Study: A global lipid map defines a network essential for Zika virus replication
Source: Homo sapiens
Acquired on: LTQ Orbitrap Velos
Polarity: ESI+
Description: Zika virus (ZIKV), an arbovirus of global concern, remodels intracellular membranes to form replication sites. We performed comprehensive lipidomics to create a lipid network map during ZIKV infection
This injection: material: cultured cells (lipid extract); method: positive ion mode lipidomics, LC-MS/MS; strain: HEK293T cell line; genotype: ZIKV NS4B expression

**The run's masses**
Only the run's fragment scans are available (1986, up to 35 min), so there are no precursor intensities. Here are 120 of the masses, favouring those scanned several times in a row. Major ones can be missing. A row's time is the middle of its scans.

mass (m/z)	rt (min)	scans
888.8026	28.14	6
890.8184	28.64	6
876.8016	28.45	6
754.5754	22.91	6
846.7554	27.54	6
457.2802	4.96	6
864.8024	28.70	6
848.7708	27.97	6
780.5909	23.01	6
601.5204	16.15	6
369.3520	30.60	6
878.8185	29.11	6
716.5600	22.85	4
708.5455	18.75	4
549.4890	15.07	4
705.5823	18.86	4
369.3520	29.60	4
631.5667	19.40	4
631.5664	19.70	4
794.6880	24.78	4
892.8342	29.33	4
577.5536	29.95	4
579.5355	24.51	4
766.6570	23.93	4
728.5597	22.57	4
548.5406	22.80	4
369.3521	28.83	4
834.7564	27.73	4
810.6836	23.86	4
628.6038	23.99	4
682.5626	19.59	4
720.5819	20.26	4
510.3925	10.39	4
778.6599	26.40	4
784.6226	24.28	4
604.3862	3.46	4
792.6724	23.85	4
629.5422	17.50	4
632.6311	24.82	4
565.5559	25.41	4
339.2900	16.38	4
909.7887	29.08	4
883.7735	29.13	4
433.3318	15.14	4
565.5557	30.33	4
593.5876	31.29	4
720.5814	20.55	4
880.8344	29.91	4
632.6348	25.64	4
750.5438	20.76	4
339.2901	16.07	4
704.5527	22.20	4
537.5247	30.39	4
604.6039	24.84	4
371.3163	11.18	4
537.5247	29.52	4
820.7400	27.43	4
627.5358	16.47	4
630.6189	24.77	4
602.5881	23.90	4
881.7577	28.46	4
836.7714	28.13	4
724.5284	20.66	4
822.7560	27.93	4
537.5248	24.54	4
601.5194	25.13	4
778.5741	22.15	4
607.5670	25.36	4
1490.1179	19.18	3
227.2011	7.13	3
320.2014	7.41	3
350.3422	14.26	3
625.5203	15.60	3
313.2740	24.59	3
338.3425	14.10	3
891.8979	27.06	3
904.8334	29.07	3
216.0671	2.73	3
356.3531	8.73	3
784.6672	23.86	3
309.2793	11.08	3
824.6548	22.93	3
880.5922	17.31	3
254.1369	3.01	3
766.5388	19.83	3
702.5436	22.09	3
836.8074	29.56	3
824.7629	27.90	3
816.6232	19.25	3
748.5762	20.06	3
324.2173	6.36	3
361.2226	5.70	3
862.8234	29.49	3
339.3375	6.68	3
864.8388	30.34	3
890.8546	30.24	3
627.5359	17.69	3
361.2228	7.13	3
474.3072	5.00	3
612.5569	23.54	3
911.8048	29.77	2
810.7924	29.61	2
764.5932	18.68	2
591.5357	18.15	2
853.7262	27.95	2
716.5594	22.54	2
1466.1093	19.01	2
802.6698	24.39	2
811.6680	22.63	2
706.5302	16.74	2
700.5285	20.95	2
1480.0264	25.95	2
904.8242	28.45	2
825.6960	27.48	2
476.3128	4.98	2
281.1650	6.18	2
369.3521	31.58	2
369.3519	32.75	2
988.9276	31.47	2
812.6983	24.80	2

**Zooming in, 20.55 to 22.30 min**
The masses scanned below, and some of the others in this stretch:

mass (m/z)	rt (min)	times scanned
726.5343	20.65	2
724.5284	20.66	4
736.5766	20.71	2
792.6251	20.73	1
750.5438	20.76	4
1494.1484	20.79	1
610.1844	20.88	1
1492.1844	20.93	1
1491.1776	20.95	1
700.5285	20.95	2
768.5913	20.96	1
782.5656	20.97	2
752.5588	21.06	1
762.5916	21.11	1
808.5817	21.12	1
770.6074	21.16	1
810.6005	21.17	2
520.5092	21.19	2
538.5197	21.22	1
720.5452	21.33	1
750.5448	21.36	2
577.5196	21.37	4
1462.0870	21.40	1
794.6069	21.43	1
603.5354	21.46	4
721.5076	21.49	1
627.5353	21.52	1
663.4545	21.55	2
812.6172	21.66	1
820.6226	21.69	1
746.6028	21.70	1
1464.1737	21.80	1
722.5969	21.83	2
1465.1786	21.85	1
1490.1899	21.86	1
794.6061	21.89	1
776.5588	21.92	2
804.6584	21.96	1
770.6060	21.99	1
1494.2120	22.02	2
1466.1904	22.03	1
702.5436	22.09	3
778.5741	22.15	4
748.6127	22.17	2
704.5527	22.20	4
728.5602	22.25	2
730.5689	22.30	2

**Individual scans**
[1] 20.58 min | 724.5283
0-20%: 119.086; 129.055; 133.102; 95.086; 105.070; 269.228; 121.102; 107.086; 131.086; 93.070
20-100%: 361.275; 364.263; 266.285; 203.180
Ion formula C41H75NO7P+; adduct and structure open. Class: Glycerophospholipids.
Peak formulas, by exact mass: 93.070 C7H9+; 95.086 C7H11+; 105.070 C8H9+; 107.086 C8H11+; 119.086 C9H11+; 121.102 C9H13+; 129.055 C6H9O3+; 131.086 C10H11+; 133.102 C10H13+; 203.180 C15H23+; 266.285 C18H36N+; 269.228 C20H29+; 361.275 C23H37O3+; 364.263 C18H39NO4P+

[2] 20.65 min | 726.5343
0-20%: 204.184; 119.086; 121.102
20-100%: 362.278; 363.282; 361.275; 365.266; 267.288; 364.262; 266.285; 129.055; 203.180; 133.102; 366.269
Ion formula C41H75NO7P+; adduct and structure open. What was isolated is the M+2 isotope of that ion.

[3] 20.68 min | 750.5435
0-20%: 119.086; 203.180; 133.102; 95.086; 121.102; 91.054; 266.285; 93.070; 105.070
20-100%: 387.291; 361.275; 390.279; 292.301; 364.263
Ion formula C43H77NO7P+; adduct and structure open. Class: Glycerophospholipids.
Peak formulas, by exact mass: 91.054 C7H7+; 93.070 C7H9+; 95.086 C7H11+; 105.070 C8H9+; 119.086 C9H11+; 121.102 C9H13+; 133.102 C10H13+; 203.180 C15H23+; 266.285 C18H36N+; 292.301 C20H38N+; 361.275 C23H37O3+; 364.263 C18H39NO4P+; 387.291 C25H39O3+; 390.279 C20H41NO4P+

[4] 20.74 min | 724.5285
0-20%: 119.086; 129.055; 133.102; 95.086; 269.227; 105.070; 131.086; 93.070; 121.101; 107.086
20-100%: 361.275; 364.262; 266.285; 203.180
Ion formula C41H75NO7P+; adduct and structure open.
Peak formulas, by exact mass: 93.070 C7H9+; 95.086 C7H11+; 105.070 C8H9+; 107.086 C8H11+; 119.086 C9H11+; 121.101 C9H13+; 129.055 C6H9O3+; 131.086 C10H11+; 133.102 C10H13+; 203.180 C15H23+; 266.285 C18H36N+; 269.227 C20H29+; 361.275 C23H37O3+; 364.262 C18H39NO4P+

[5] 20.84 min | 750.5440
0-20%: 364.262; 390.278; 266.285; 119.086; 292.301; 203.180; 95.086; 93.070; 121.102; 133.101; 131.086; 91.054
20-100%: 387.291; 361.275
Ion formula C43H77NO7P+; adduct and structure open. Class: Glycerophospholipids.
Peak formulas, by exact mass: 91.054 C7H7+; 93.070 C7H9+; 95.086 C7H11+; 119.086 C9H11+; 121.102 C9H13+; 131.086 C10H11+; 133.101 C10H13+; 203.180 C15H23+; 266.285 C18H36N+; 292.301 C20H38N+; 361.275 C23H37O3+; 364.262 C18H39NO4P+; 387.291 C25H39O3+; 390.278 C20H41NO4P+

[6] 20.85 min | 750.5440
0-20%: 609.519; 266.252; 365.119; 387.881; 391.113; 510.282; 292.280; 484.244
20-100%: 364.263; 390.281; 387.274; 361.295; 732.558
C43H77NO7P+; most likely C43H76NO7P as [M+H]+. No structure assigned. Class: Glycerophospholipids.
Peak formulas, by exact mass: 364.263 C18H39NO4P+; 390.281 C27H36NO+

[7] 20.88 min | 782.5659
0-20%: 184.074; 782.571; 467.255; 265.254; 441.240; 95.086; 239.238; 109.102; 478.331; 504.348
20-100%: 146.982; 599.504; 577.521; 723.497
[M+Na]+ of PC 34:1, C42H82NO8P.
Peak formulas, by exact mass: 146.982 C2H5NaO4P+; 467.255 C23H41NaO6P+; 577.521 C37H69O4+; 723.497 C39H73NaO8P+ (C3H9N lost); 782.571 precursor

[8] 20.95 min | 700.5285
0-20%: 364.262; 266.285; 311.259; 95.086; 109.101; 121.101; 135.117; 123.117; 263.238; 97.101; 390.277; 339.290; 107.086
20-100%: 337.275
[M+H]+ of PE O-34:3, C39H74NO7P; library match, given at the level the spectrum supports.
Peak formulas, by exact mass: 95.086 C7H11+; 97.101 C7H13+; 107.086 C8H11+; 109.101 C8H13+; 121.101 C9H13+; 123.117 C9H15+; 135.117 C10H15+; 263.238 C18H31O+; 266.285 C18H36N+; 337.275 C21H37O3+; 364.262 C18H39NO4P+

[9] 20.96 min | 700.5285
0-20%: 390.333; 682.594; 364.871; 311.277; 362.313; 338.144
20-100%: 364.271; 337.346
Ion formula C39H75NO7P+; adduct and structure open. This scan alone may not settle the call.

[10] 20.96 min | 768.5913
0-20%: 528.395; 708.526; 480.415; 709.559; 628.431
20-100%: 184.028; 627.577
Ion formula probably C44H83NO7P+.
Peak formulas, by exact mass: 184.028 C8H9O3P+•

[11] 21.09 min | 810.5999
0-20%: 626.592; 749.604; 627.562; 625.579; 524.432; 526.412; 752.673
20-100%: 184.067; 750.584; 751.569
Ion formula probably C46H85NO8P+.

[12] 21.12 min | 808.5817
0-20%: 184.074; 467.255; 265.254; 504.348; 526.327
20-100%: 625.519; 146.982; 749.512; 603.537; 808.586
Ion formula probably C44H84NNaO8P+. Class: Glycerophospholipids.
Peak formulas, by exact mass: 146.982 C2H5NaO4P+; 467.255 C23H41NaO6P+; 603.537 C39H71O4+; 749.512 C41H75NaO8P+ (C3H9N lost); 808.586 precursor

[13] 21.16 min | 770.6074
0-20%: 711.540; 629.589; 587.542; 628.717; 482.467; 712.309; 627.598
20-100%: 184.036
Ion formula probably C44H85NO7P+. This scan alone may not settle the call.

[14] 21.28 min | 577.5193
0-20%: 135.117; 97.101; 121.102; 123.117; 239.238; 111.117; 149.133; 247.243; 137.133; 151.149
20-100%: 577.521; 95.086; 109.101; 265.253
Ion formula C37H69O4+; adduct and structure open.
Peak formulas, by exact mass: 95.086 C7H11+; 97.101 C7H13+; 109.101 C8H13+; 111.117 C8H15+; 121.102 C9H13+; 123.117 C9H15+; 135.117 C10H15+; 137.133 C10H17+; 149.133 C11H17+; 151.149 C11H19+; 239.238 C16H31O+; 247.243 C18H31+; 265.253 C18H33O+; 577.521 precursor

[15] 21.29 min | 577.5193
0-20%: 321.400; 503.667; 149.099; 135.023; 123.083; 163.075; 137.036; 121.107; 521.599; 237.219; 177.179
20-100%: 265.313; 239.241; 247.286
Ion formula C37H69O4+; adduct and structure open. This scan alone may not settle the call. Much of the strong signal is not assigned to this ion.

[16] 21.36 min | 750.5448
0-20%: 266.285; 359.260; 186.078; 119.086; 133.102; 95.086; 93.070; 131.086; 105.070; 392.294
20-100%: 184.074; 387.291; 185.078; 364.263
Ion formula C43H77NO7P+; adduct and structure open.
Peak formulas, by exact mass: 93.070 C7H9+; 95.086 C7H11+; 105.070 C8H9+; 119.086 C9H11+; 131.086 C10H11+; 133.102 C10H13+; 184.074 C5H15NO4P+; 266.285 C18H36N+; 359.260 C23H35O3+; 364.263 C18H39NO4P+; 387.291 C25H39O3+; 392.294 C20H43NO4P+

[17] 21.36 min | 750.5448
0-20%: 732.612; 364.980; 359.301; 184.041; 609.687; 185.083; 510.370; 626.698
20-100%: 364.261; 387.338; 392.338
Ion formula probably C43H77NO7P+. Class: Glycerophospholipids.
Peak formulas, by exact mass: 364.261 C18H39NO4P+

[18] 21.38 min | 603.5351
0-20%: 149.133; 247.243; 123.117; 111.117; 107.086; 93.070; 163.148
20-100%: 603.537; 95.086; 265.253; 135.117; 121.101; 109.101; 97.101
Ion formula C39H71O4+; adduct and structure open. Class: Glycerolipids.
Peak formulas, by exact mass: 93.070 C7H9+; 95.086 C7H11+; 97.101 C7H13+; 107.086 C8H11+; 109.101 C8H13+; 111.117 C8H15+; 121.101 C9H13+; 123.117 C9H15+; 135.117 C10H15+; 149.133 C11H17+; 163.148 C12H19+; 247.243 C18H31+; 265.253 C18H33O+; 603.537 precursor

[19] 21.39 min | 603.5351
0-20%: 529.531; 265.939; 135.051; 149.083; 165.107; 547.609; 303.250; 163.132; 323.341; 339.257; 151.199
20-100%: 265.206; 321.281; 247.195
Ion formula probably C39H71O4+. This scan alone may not settle the call. Much of the strong signal is not assigned to this ion.

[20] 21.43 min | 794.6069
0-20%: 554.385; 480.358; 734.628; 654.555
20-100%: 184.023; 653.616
Ion formula probably C46H85NO7P+.

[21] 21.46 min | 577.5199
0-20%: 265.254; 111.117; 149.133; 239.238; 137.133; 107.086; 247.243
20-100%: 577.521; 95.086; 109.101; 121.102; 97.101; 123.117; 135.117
Ion formula C37H69O4+; adduct and structure open.
Peak formulas, by exact mass: 95.086 C7H11+; 97.101 C7H13+; 107.086 C8H11+; 109.101 C8H13+; 111.117 C8H15+; 121.102 C9H13+; 123.117 C9H15+; 135.117 C10H15+; 137.133 C10H17+; 149.133 C11H17+; 239.238 C16H31O+; 247.243 C18H31+; 265.254 C18H33O+; 577.521 precursor

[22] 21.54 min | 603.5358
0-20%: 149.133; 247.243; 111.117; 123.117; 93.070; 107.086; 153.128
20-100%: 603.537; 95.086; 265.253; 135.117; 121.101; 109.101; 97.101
Ion formula C39H71O4+; adduct and structure open.
Peak formulas, by exact mass: 93.070 C7H9+; 95.086 C7H11+; 97.101 C7H13+; 107.086 C8H11+; 109.101 C8H13+; 111.117 C8H15+; 121.101 C9H13+; 123.117 C9H15+; 135.117 C10H15+; 149.133 C11H17+; 153.128 C10H17O+; 247.243 C18H31+; 265.253 C18H33O+; 603.537 precursor

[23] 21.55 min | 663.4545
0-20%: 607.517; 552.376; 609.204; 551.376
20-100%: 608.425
Ion formula C42H64O4P+; adduct and structure open. This scan alone may not settle the call.

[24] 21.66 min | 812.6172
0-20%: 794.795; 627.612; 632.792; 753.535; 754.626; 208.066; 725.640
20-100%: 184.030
Ion formula C46H87NO8P+; adduct and structure open. This scan alone may not settle the call.

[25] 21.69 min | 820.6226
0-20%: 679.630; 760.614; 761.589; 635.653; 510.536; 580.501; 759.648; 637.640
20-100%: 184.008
Ion formula probably C48H87NO7P+. This scan alone may not settle the call.
Peak formulas, by exact mass: 635.653 C46H83+; 760.614 C47H85O5P+•; 761.589 C46H82O6P+ (C2H5NO lost)

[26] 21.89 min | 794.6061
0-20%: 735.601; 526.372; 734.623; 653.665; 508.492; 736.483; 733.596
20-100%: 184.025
Ion formula probably C46H85NO7P+. This scan alone may not settle the call.

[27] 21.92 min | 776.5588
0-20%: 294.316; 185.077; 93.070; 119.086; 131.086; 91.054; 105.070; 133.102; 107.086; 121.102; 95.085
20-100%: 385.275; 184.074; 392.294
Ion formula C45H79NO7P+; adduct and structure open.
Peak formulas, by exact mass: 91.054 C7H7+; 93.070 C7H9+; 95.085 C7H11+; 105.070 C8H9+; 107.086 C8H11+; 119.086 C9H11+; 121.102 C9H13+; 131.086 C10H11+; 133.102 C10H13+; 184.074 C5H15NO4P+; 294.316 C20H40N+; 385.275 C25H37O3+; 392.294 C20H43NO4P+

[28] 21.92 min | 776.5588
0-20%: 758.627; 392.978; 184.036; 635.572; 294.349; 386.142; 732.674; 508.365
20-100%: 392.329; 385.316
Ion formula C45H79NO7P+; adduct and structure open. Class: Glycerophospholipids. This scan alone may not settle the call.
Peak formulas, by exact mass: 392.329 C21H47NO3P+

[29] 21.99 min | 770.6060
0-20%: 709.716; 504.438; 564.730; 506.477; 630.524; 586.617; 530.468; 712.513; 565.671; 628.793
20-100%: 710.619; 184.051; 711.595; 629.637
Ion formula probably C44H85NO7P+. This scan alone may not settle the call.

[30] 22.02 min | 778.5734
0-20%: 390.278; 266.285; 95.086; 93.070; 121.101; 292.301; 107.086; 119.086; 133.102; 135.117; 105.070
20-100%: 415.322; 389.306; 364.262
Ion formula C45H81NO7P+; adduct and structure open. Class: Glycerophospholipids.
Peak formulas, by exact mass: 93.070 C7H9+; 95.086 C7H11+; 105.070 C8H9+; 107.086 C8H11+; 119.086 C9H11+; 121.101 C9H13+; 133.102 C10H13+; 135.117 C10H15+; 266.285 C18H36N+; 292.301 C20H38N+; 364.262 C18H39NO4P+; 389.306 C25H41O3+; 390.278 C20H41NO4P+; 415.322 C27H43O3+

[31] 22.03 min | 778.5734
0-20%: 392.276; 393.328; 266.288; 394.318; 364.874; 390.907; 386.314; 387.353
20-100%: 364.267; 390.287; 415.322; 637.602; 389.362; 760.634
Ion formula probably C45H81NO7P+. This scan alone may not settle the call.

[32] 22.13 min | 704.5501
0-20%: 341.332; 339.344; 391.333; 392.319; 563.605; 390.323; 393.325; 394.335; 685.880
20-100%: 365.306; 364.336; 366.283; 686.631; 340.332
Probably PE O-34:2, C39H76NO7P, as [M+H]+. What was isolated is the M+2 isotope of that ion.

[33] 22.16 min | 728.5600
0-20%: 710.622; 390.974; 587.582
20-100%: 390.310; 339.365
Ion formula probably C41H79NO7P+. This scan alone may not settle the call.

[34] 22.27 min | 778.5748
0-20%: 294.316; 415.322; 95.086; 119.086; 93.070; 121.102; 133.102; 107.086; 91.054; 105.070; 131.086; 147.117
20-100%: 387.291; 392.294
Ion formula C45H81NO7P+; adduct and structure open.
Peak formulas, by exact mass: 91.054 C7H7+; 93.070 C7H9+; 95.086 C7H11+; 105.070 C8H9+; 107.086 C8H11+; 119.086 C9H11+; 121.102 C9H13+; 131.086 C10H11+; 133.102 C10H13+; 294.316 C20H40N+; 387.291 C25H39O3+; 392.294 C20H43NO4P+; 415.322 C27H43O3+

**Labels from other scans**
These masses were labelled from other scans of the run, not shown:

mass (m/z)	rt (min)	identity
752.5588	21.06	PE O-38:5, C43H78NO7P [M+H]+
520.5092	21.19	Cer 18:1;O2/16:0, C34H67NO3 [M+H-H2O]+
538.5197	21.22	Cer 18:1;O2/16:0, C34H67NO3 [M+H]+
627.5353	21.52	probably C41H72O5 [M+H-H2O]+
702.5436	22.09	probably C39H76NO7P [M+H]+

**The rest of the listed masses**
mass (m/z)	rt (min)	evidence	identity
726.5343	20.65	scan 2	perhaps an isotope peak of C41H75NO7P+
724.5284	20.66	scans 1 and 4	C41H75NO7P+
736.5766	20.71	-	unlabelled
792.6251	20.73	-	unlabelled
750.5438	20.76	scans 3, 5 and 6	probably C43H76NO7P [M+H]+
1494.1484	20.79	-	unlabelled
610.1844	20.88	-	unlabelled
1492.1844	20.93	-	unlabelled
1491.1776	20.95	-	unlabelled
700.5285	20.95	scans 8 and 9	putatively PE O-34:3, C39H74NO7P [M+H]+
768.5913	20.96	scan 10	tentatively C44H83NO7P+
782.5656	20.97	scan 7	PC 34:1, C42H82NO8P [M+Na]+
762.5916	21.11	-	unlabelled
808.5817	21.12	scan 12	tentatively C44H84NNaO8P+
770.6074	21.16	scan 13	tentatively C44H85NO7P+
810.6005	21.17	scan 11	tentatively C46H85NO8P+
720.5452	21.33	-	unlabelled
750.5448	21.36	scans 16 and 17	C43H77NO7P+
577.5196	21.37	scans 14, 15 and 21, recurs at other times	C37H69O4+ (perhaps background, or a peak's tail)
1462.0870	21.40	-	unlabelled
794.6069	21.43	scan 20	tentatively C46H85NO7P+
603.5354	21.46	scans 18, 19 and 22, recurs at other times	C39H71O4+ (perhaps background, or a peak's tail)
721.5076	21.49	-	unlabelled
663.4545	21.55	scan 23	probably C42H64O4P+
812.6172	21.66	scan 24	probably C46H87NO8P+
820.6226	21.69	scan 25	tentatively C48H87NO7P+
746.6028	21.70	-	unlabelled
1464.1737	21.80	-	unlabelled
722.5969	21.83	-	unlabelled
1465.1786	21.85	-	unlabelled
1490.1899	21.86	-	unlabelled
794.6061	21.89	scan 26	tentatively C46H85NO7P+
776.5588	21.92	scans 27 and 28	C45H79NO7P+
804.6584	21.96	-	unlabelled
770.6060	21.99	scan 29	tentatively C44H85NO7P+
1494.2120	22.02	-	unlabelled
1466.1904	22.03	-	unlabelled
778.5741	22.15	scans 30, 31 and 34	C45H81NO7P+
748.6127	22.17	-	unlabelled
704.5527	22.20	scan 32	perhaps an isotope peak of C39H77NO7P+
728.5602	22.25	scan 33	tentatively C41H79NO7P+
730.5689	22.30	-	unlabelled